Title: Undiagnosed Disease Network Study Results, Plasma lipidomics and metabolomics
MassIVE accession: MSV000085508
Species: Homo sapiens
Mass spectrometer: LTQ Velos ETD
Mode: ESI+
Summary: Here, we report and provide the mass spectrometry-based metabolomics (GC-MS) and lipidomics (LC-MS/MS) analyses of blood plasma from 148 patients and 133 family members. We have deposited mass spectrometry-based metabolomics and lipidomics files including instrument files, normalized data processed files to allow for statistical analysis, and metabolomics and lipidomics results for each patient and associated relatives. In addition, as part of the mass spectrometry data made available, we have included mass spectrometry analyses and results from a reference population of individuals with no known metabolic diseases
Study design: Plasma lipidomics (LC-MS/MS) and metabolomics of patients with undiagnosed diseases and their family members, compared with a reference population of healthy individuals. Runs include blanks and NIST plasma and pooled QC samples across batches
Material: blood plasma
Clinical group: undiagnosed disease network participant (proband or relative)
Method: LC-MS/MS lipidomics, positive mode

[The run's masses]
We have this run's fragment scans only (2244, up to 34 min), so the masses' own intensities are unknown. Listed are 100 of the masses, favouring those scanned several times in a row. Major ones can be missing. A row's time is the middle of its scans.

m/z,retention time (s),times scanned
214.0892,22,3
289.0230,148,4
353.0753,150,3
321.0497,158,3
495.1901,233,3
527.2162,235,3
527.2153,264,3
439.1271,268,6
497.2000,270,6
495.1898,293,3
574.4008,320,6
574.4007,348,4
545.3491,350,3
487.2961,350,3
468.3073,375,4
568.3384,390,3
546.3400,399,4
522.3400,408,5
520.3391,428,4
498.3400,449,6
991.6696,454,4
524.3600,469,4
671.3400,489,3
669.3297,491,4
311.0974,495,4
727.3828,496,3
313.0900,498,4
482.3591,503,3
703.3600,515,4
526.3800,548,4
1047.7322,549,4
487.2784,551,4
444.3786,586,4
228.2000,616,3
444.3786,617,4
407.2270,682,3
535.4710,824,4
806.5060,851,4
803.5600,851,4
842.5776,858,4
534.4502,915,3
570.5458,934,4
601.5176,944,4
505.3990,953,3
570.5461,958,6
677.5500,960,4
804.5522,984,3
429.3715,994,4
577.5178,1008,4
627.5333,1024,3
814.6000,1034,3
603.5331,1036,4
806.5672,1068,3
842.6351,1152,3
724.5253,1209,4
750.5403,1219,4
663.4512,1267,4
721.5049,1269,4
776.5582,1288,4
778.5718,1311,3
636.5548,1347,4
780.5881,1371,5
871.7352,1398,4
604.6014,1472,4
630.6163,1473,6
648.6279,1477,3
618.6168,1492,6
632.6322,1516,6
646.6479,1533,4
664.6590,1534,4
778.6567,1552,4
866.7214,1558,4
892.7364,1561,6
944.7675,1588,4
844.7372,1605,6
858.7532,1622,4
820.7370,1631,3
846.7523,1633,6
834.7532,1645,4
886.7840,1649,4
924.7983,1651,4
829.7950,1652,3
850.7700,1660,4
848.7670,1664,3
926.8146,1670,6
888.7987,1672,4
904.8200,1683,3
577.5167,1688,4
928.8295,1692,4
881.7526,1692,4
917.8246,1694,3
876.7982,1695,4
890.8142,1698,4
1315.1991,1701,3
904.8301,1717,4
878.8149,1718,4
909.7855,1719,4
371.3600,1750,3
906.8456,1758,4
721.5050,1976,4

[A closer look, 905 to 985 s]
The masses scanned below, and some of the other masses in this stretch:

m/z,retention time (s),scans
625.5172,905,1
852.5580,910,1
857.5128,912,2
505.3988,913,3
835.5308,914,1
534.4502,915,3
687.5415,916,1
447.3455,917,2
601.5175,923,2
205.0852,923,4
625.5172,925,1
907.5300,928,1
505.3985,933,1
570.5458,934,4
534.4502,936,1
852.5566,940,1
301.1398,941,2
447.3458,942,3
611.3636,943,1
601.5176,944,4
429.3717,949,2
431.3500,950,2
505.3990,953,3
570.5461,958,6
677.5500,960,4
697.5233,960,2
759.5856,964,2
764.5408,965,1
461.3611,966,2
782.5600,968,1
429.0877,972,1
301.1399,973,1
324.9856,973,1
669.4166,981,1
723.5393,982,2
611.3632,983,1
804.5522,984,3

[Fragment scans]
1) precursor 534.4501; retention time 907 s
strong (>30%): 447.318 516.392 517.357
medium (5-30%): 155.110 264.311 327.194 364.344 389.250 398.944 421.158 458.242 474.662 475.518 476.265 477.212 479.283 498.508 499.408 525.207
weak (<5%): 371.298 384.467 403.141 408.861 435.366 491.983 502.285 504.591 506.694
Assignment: Ion formula probably C33H60NO4+. A better scan would help confirm this. Much of the strong signal is not assigned to this ion.

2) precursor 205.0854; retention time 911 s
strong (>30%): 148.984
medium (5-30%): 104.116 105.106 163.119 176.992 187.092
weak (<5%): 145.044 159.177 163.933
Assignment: Ion formula probably C12H13O3+. A better scan would help confirm this. Much of the strong signal is not assigned to this ion.

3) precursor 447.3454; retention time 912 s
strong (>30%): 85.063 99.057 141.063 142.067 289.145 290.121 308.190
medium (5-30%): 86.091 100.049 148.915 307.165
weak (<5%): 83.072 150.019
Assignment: Ion formula probably C28H47O4+. A better scan would help confirm this. Much of the strong signal is not assigned to this ion.

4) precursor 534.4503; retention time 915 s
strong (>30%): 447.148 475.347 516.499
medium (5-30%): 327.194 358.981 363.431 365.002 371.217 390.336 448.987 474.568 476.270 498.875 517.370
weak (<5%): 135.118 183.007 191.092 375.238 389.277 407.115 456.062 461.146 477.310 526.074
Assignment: Ion formula probably C33H60NO4+. A better scan would help confirm this. Much of the strong signal is not assigned to this ion.

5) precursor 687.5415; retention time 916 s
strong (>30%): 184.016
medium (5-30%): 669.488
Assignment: Ion formula probably C38H76N2O6P+.
Peak assignments: 184.016 C7H7NO3P+

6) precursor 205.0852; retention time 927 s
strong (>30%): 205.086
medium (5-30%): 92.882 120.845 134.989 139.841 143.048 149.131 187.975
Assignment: Ion formula probably C12H13O3+. A better scan would help confirm this.

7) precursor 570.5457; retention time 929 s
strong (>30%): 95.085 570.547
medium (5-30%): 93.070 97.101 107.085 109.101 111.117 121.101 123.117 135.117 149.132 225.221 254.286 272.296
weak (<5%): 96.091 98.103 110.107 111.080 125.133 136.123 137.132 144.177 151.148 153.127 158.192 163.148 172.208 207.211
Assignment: Small ions: 163.148 C12H19+, 153.127 C10H17O+, 151.148 C11H19+, 149.132 C11H17+, 137.132 C10H17+, 135.117 C10H15+, 125.133 C9H17+, 123.117 C9H15+, 121.101 C9H13+, 111.117 C8H15+, 109.101 C8H13+, 107.085 C8H11+, 97.101 C7H13+, 95.085 C7H11+, 93.070 C7H9+.

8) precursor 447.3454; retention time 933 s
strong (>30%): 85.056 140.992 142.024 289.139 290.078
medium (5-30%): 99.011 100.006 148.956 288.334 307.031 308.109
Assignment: Ion formula probably C28H47O4+. A better scan would help confirm this. Much of the strong signal is not assigned to this ion.

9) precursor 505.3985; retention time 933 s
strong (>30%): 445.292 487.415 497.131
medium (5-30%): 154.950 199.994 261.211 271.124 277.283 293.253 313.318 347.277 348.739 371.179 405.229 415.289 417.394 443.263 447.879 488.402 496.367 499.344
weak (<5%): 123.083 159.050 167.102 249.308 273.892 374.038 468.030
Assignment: Ion formula probably C30H53N2O4+. A better scan would help confirm this. Much of the strong signal is not assigned to this ion.

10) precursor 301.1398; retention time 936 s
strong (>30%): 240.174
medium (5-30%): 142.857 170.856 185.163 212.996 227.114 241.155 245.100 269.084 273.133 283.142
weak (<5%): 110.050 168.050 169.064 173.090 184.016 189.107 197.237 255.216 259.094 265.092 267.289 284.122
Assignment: Ion formula probably C16H22NaO4+. A better scan would help confirm this.

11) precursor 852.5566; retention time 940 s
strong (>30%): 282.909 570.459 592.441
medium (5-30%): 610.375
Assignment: Ion formula probably C43H83NO13P+. Another ion of the same compound would help confirm this. Much of the strong signal is not assigned to this ion.

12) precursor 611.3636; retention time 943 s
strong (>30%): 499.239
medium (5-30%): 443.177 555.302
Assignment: Ion formula probably C40H52O3P+. Class: Benzene and substituted derivatives.
Peak assignments: 555.302 C36H44O3P+ | 499.239 C32H36O3P+ | 443.177 C28H28O3P+
Possible structures for C40H51O3P [M+H]+ (probability): CC(C)(C)c1ccc(OP(Oc2ccc(-c3ccccc3)cc2)Oc2ccc(C(C)(C)C)cc2C(C)(C)C)c(C(C)(C)C)c1 (in silico) 10% | not listed 90%

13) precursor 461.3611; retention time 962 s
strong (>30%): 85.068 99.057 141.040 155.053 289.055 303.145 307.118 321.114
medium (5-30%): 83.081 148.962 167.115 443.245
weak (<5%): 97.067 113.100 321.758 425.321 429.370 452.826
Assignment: Composition C29H49O4+; not identified further. A better scan would help confirm this. Much of the strong signal is not assigned to this ion.

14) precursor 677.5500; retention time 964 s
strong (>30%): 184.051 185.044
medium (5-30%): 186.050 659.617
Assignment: Likely inorganic or metal-containing ion. A better scan would help confirm this.

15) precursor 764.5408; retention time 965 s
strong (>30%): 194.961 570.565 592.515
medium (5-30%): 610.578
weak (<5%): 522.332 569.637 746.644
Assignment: Ion formula probably C40H79NO10P+. A better scan would help confirm this.

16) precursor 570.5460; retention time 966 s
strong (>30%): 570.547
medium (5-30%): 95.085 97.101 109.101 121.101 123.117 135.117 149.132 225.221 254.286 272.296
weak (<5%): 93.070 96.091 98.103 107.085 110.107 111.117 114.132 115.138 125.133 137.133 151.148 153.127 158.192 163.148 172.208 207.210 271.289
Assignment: Small ions: 163.148 C12H19+, 153.127 C10H17O+, 151.148 C11H19+, 149.132 C11H17+, 137.133 C10H17+, 135.117 C10H15+, 125.133 C9H17+, 123.117 C9H15+, 121.101 C9H13+, 111.117 C8H15+, 109.101 C8H13+, 107.085 C8H11+, 97.101 C7H13+, 95.085 C7H11+, 93.070 C7H9+.

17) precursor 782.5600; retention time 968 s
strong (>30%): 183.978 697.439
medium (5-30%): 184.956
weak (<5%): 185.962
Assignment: Ion formula probably C44H79NO8P+. The selected precursor is its M+2 isotope peak.

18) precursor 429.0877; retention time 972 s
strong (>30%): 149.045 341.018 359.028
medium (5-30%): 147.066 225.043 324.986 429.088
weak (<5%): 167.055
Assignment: Likely siloxane background ion.

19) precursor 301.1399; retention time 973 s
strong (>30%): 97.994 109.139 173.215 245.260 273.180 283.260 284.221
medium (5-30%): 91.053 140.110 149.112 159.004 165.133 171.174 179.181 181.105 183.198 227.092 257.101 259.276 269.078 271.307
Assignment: Composition C16H22NaO4+; not identified further. Another ion of the same compound would help confirm this.

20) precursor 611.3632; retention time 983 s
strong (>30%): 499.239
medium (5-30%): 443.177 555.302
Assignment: Ion formula probably C40H52O3P+. Class: Benzene and substituted derivatives.
Peak assignments: 555.302 C36H44O3P+ | 499.239 C32H36O3P+ | 443.177 C28H28O3P+
Possible structures for C40H51O3P [M+H]+ (probability): CC(C)(C)c1ccc(OP(Oc2ccc(-c3ccccc3)cc2)Oc2ccc(C(C)(C)C)cc2C(C)(C)C)c(C(C)(C)C)c1 (in silico) 10% | not listed 90%

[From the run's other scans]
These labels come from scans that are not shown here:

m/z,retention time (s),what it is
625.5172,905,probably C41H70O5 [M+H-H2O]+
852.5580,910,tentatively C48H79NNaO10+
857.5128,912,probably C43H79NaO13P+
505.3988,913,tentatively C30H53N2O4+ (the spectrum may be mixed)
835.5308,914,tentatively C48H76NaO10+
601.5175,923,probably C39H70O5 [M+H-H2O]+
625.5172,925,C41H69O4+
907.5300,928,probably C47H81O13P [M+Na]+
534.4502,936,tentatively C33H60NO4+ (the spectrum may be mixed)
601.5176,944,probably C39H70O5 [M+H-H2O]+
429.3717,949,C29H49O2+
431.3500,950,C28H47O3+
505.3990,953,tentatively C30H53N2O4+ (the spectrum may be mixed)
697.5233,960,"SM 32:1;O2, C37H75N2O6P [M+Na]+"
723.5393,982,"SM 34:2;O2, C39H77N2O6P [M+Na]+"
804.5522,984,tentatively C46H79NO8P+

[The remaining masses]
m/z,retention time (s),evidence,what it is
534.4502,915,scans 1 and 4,tentatively C33H60NO4+ (the spectrum may be mixed)
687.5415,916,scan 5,tentatively C38H76N2O6P+
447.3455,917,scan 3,tentatively C28H47O4+ (the spectrum may be mixed)
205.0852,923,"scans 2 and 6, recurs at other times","tentatively C12H13O3+ (the spectrum may be mixed) (perhaps background, or a peak's tail)"
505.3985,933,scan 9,tentatively C30H53N2O4+ (the spectrum may be mixed)
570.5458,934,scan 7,no label
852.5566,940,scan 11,tentatively C43H83NO13P+ (the spectrum may be mixed)
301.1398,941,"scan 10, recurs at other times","tentatively C16H22NaO4+ (perhaps background, or a peak's tail)"
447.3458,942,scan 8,tentatively C28H47O4+ (the spectrum may be mixed)
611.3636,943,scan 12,tentatively C40H52O3P+
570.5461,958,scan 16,no label
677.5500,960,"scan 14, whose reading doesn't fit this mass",no label
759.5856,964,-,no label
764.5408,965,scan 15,tentatively C40H79NO10P+
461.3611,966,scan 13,probably C29H49O4+ (the spectrum may be mixed)
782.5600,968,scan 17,perhaps an isotope peak of C44H79NO8P+
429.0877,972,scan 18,probably a siloxane background ion
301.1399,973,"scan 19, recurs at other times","probably C16H22NaO4+ (perhaps background, or a peak's tail)"
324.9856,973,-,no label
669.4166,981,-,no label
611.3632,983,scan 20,tentatively C40H52O3P+